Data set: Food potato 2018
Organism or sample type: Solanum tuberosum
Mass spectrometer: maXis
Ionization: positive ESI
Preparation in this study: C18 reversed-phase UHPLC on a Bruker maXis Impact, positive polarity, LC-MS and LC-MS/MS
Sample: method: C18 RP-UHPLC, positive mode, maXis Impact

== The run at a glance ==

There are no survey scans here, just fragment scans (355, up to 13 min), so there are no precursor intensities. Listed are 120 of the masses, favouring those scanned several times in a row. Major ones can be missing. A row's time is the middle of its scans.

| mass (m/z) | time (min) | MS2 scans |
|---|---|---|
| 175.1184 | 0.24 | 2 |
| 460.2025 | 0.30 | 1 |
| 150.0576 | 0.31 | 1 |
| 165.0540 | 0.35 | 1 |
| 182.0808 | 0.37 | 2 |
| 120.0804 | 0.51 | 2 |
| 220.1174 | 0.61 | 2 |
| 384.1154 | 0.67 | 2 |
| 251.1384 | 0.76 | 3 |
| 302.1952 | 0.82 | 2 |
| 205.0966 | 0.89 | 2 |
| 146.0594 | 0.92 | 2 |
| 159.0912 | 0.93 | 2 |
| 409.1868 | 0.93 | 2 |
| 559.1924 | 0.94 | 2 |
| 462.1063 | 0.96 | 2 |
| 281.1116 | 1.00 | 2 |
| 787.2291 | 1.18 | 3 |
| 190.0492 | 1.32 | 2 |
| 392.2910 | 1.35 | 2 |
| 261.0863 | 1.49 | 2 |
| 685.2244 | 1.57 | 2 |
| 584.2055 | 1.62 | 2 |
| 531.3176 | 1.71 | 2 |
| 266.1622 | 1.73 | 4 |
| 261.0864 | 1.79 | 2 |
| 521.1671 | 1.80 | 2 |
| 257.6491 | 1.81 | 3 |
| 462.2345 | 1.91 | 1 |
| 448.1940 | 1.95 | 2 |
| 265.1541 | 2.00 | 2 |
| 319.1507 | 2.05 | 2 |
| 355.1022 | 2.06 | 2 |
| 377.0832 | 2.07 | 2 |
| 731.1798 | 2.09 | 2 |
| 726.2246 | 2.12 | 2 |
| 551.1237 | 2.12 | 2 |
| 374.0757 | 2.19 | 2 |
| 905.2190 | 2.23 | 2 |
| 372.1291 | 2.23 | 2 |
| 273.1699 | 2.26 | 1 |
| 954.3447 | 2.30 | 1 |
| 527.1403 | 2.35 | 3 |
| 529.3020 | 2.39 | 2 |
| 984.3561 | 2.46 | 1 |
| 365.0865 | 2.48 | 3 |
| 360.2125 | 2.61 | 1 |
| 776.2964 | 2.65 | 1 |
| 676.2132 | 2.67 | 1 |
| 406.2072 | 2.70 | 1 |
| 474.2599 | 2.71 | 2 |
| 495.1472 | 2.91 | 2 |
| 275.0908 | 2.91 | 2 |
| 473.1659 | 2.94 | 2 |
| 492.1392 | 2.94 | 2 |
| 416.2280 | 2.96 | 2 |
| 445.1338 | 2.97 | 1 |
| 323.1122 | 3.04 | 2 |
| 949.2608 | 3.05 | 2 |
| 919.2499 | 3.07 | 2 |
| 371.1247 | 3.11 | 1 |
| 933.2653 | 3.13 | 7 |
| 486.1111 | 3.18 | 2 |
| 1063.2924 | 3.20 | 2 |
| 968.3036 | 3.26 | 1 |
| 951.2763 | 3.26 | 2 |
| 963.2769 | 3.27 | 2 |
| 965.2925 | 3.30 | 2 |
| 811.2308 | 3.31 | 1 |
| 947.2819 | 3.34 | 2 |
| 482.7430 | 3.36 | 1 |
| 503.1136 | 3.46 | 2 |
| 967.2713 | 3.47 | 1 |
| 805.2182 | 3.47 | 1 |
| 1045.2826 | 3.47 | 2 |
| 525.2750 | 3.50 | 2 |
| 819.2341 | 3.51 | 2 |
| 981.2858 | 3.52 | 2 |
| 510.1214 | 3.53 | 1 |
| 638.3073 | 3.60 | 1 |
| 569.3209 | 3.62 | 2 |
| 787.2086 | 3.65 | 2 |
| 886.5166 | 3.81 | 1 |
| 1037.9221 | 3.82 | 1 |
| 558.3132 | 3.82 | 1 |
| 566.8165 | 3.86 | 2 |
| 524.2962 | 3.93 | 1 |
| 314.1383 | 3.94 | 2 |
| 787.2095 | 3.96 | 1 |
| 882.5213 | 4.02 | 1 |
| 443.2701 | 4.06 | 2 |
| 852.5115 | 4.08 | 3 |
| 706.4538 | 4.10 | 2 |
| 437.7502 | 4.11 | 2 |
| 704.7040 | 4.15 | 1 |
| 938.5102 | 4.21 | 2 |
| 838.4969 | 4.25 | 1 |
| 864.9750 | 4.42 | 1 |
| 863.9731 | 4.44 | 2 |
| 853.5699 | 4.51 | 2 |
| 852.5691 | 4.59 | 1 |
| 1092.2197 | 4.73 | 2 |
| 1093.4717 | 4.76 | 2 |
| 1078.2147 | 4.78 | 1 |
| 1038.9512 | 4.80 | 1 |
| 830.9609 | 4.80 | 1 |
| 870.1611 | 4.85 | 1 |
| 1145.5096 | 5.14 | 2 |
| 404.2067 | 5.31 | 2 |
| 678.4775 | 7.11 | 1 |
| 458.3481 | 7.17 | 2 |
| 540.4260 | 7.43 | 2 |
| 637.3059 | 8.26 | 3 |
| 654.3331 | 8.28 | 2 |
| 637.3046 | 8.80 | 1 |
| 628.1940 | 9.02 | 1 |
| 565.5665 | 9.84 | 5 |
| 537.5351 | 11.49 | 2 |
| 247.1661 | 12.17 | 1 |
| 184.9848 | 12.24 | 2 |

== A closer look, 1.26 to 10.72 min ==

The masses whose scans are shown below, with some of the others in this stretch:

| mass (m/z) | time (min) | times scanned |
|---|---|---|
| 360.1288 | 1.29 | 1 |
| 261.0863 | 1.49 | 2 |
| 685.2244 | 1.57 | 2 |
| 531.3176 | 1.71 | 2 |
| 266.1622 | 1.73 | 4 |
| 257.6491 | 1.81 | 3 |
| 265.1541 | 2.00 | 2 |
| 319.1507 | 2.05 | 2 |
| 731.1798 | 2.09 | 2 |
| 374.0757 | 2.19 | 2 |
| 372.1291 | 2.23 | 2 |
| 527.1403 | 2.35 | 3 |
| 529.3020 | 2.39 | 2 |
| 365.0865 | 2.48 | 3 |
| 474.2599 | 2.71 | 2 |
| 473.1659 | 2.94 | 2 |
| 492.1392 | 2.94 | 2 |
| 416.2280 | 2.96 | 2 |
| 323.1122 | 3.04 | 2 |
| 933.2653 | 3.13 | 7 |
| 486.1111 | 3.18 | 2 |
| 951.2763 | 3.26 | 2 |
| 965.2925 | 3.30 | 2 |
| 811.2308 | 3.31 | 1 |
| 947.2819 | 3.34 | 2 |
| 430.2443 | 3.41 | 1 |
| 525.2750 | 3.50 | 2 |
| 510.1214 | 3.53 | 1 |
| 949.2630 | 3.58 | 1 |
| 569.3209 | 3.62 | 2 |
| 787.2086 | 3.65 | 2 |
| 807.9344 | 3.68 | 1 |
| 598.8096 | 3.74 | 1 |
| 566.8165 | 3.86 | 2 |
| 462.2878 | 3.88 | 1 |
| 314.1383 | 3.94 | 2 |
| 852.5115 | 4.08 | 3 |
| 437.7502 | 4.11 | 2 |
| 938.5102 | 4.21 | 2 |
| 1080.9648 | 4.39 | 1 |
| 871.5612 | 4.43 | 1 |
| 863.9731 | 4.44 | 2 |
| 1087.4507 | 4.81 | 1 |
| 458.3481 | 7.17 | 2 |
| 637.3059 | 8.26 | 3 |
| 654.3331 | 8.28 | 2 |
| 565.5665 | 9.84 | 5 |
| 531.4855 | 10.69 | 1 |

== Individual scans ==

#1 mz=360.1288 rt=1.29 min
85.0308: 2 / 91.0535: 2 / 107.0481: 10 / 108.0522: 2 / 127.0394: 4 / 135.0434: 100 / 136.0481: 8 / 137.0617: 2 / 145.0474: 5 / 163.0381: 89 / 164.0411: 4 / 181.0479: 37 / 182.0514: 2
[M+NH4]+ of C15H18O9; probably Glucocaffeic acid, O=C(O)C=Cc1ccc(OC2OC(CO)C(O)C(O)C2O)c(O)c1 or a near isomer. Class: Organooxygen compounds.
Annotated peaks:
- 107.0481 C7H7O+
- 135.0434 C8H7O2+
- 163.0381 C9H7O3+
- 181.0479 C9H9O4+
Possible structures for C15H18O9 [M+NH4]+ (probability):
- 21% Glucocaffeic acid, O=C(O)C=Cc1ccc(OC2OC(CO)C(O)C(O)C2O)c(O)c1
- 21% Caffeic acid 3-glucoside, O=C(O)C=Cc1ccc(O)c(OC2OC(CO)C(O)C(O)C2O)c1
- 11% Caffeic acid hexoside, O=C(C=Cc1ccc(O)c(O)c1)OC1OC(CO)C(O)C(O)C1O
- 47% not listed

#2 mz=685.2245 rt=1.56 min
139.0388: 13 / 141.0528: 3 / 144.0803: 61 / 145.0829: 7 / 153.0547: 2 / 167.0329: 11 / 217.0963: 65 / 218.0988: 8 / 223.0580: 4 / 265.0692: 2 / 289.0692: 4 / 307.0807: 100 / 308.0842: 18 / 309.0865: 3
By mass alone: 144.0803 C10H10N+, 139.0388 C7H7O3+.

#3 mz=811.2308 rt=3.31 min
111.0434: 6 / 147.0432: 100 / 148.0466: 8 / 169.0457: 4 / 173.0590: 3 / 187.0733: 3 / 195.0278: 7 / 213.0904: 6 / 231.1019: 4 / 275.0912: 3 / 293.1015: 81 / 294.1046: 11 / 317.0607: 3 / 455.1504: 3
Tentative composition C36H43O21+.
Annotated peaks:
- 111.0434 C6H7O2+
- 147.0432 C9H7O2+
- 195.0278 C9H7O5+
- 213.0904 C14H13O2+
- 293.1015 C15H17O6+

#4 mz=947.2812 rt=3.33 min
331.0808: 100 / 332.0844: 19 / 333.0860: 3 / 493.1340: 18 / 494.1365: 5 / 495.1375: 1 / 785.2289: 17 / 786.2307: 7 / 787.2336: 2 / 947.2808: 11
[M]+ of C44H51O23; a weak lead is Malvidin-3-(p-coumaroyl)-rutinoside-5-glucoside, COc1cc(-c2[o+]c3cc(O)cc(OC4OC(CO)C(O)C(O)C4O)c3cc2OC2OC(COC3OC(C)C(OC(=O)C=Cc4ccc(O)cc4)C(O)C3O)C(O)C(O)C2O)cc(OC)c1O or something close to it. Class: Flavonoids.
Annotated peaks:
- 331.0808 C17H15O7+
- 493.1340 C23H25O12+
- 785.2289 C38H41O18+
- 947.2808 C44H51O23+ precursor

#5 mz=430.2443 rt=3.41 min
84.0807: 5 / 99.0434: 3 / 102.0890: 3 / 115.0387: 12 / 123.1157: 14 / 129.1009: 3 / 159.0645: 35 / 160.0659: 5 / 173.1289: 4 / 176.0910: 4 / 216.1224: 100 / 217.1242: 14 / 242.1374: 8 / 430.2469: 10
[M+H]+ of C21H35NO8, probably COC(=O)CCC(=O)OCCN1C(C)(C)CC(OC(=O)CCC(=O)OC)CC1(C)C. Class: Carboxylic acids and derivatives.
Annotated peaks:
- 84.0807 C5H10N+ tetrahydropyridinium (piperidine type)
- 115.0387 C5H7O3+ from *C(=O)CCC(=O)OC
- 123.1157 C9H15+
- 159.0645 C7H11O4+ from *CCOC(=O)CCC(=O)OC
- 176.0910 C7H14NO4+
- 216.1224 C10H18NO4+
- 242.1374 C12H20NO4+
- 430.2469 C21H36NO8+ precursor
Possible structures for C21H35NO8 [M+H]+ (probability):
- 78% COC(=O)CCC(=O)OCCN1C(C)(C)CC(OC(=O)CCC(=O)OC)CC1(C)C
- 22% not listed

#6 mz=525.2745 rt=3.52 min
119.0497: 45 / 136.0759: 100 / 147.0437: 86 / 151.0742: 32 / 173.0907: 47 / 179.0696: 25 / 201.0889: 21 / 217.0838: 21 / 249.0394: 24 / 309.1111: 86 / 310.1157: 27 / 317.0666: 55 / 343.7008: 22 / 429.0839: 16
By mass alone: 136.0759 C8H10NO+. Commonly read as 136.0759 (tyrosine immonium), though other structures fit.

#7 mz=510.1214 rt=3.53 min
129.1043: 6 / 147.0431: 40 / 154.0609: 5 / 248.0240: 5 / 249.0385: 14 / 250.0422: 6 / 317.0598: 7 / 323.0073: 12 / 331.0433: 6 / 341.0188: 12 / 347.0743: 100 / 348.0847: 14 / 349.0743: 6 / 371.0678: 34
Tentative composition C22H24NO13+.
Annotated peaks:
- 147.0431 C9H7O2+
- 248.0240 C4H10NO11+
- 249.0385 C12H9O6+
- 331.0433 C16H11O8+
- 347.0743 C17H15O8+
- 348.0847 C20H14NO5+
- 349.0743 C13H17O11+
- 371.0678 C11H17NO13+•

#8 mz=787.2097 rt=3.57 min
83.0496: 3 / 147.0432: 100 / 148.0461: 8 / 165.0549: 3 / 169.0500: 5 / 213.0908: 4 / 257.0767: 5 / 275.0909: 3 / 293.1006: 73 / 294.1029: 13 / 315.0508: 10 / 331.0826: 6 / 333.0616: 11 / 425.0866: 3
Tentative composition C37H39O19+.
Annotated peaks:
- 147.0432 C9H7O2+
- 169.0500 C8H9O4+
- 213.0908 C14H13O2+
- 293.1006 C15H17O6+
- 315.0508 C16H11O7+
- 333.0616 C16H13O8+

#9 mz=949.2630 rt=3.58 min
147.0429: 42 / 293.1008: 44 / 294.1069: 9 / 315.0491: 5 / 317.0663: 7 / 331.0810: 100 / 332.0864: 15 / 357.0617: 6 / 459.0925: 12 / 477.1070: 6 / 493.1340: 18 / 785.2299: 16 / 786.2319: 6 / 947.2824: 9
Tentative composition C43H49O24+.
Annotated peaks:
- 147.0429 C9H7O2+
- 293.1008 C15H17O6+
- 315.0491 C16H11O7+
- 317.0663 C16H13O7+
- 331.0810 C17H15O7+
- 357.0617 C18H13O8+
- 459.0925 C22H19O11+
- 477.1070 C15H25O17+
- 493.1340 C23H25O12+

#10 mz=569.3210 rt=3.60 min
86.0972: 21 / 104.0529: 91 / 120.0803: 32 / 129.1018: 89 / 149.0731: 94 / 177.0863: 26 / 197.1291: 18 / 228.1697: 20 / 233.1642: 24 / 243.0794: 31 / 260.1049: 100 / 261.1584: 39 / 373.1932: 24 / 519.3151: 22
By mass alone: 120.0803 C8H10N+, 86.0972 C5H12N+. Commonly read as 120.0803 (phenylalanine immonium), 86.0972 (leucine or isoleucine immonium), though other structures fit.

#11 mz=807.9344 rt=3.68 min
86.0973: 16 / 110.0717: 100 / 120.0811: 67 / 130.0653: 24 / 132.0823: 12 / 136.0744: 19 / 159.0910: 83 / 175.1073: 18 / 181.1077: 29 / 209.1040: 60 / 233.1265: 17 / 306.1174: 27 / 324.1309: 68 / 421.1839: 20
By mass alone: 159.0910 C10H11N2+, 130.0653 C9H8N+, 120.0811 C8H10N+. Commonly read as 159.0910 (tryptophan immonium), 130.0653 (indole methylene), 120.0811 (phenylalanine immonium), though other structures fit.

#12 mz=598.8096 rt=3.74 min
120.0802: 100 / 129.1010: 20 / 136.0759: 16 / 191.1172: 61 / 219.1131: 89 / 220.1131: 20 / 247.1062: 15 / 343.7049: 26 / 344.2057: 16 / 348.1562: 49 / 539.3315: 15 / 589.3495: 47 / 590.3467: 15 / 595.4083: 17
By mass alone: 136.0759 C8H10NO+, 120.0802 C8H10N+. Commonly read as 136.0759 (tyrosine immonium), 120.0802 (phenylalanine immonium), though other structures fit.

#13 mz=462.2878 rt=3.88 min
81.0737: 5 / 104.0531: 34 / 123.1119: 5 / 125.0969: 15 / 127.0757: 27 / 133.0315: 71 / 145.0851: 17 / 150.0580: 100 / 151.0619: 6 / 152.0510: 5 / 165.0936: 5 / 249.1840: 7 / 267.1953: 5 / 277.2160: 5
Tentative composition C23H44NO6S+.
Annotated peaks:
- 104.0531 C4H10NS+
- 127.0757 C7H11O2+
- 133.0315 C5H9O2S+
- 145.0851 C7H13O3+
- 150.0580 C5H12NO2S+
- 165.0936 C7H17O2S+
- 249.1840 C16H25O2+
- 267.1953 C16H27O3+
- 277.2160 C18H29O2+

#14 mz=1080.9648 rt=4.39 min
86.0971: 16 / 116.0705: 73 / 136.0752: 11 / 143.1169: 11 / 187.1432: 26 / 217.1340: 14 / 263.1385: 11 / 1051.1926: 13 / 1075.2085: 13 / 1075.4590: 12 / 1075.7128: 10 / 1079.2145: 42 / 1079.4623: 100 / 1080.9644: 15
By mass alone: 116.0705 C5H10NO2+, 86.0971 C5H12N+. Commonly read as 86.0971 (leucine or isoleucine immonium), though other structures fit.

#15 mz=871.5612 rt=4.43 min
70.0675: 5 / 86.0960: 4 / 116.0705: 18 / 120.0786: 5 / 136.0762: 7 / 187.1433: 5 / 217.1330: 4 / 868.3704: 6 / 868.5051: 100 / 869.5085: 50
By mass alone: 136.0762 C8H10NO+, 116.0705 C5H10NO2+.

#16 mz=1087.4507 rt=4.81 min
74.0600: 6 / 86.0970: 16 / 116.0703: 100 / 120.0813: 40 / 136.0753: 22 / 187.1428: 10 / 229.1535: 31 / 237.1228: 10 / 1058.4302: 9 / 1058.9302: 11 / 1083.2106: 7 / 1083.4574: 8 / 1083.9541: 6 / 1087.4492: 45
By mass alone: 120.0813 C8H10N+, 116.0703 C5H10NO2+, 86.0970 C5H12N+, 74.0600 C3H8NO+. Commonly read as 120.0813 (phenylalanine immonium), 86.0970 (leucine or isoleucine immonium), though other structures fit.

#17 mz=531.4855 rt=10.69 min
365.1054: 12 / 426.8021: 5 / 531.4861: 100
The ion is C32H64N2NaO2+. Another ion of the same compound would help confirm this.

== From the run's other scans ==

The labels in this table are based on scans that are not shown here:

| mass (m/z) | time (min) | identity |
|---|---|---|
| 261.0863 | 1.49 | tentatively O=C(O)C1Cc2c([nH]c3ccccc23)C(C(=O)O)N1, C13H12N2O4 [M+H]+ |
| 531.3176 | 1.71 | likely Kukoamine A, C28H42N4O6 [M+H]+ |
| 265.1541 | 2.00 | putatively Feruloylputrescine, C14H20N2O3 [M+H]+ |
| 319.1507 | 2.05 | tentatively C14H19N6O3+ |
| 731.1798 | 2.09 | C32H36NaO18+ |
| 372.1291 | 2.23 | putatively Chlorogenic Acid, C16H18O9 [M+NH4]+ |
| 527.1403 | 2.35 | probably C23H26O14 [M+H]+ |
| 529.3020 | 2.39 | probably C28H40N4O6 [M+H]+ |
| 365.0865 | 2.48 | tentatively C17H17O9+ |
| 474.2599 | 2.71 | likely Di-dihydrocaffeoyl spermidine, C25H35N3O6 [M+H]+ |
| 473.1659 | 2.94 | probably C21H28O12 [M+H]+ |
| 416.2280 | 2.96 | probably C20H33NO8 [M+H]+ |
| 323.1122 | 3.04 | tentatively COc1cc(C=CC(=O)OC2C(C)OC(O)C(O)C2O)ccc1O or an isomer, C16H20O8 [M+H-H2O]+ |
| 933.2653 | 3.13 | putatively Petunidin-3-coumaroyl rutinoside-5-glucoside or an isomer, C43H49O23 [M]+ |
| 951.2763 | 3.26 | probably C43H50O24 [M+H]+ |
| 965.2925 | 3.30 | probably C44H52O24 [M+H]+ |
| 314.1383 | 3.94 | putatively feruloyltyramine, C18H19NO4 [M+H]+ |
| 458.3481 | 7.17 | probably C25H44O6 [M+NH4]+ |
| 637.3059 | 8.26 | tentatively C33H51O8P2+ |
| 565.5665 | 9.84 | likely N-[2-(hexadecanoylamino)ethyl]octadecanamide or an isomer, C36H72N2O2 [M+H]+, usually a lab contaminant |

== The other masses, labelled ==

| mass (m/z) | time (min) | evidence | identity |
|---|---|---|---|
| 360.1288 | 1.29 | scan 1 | likely Glucocaffeic acid or an isomer, C15H18O9 [M+NH4]+ |
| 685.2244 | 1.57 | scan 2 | unknown |
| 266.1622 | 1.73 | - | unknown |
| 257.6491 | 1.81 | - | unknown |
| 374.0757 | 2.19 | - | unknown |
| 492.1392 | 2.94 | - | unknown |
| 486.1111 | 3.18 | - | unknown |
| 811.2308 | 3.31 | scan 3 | tentatively C36H43O21+ |
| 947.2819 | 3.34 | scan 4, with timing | tentatively Malvidin-3-(p-coumaroyl)-rutinoside-5-glucoside or an isomer, C44H51O23 [M]+, though it may just be [M+H-H2O]+ of the molecule that gives 965.2925 (C44H52O24) |
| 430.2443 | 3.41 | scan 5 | likely COC(=O)CCC(=O)OCCN1C(C)(C)CC(OC(=O)CCC(=O)OC)CC1(C)C, C21H35NO8 [M+H]+, usually a lab contaminant |
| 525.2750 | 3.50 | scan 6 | unknown |
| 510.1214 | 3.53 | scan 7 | tentatively C22H24NO13+ |
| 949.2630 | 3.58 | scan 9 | tentatively C43H49O24+ |
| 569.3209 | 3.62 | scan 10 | unknown |
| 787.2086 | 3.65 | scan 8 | tentatively C37H39O19+ |
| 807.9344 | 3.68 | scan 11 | unknown |
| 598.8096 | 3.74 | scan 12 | unknown |
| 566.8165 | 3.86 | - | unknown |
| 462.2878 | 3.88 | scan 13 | tentatively C23H44NO6S+ |
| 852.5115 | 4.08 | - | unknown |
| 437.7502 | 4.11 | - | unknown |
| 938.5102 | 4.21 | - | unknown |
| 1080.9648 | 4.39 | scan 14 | unknown |
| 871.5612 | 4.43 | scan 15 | unknown |
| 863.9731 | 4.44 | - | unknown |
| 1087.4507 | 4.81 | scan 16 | unknown |
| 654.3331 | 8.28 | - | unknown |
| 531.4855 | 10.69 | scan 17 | probably C32H64N2NaO2+ |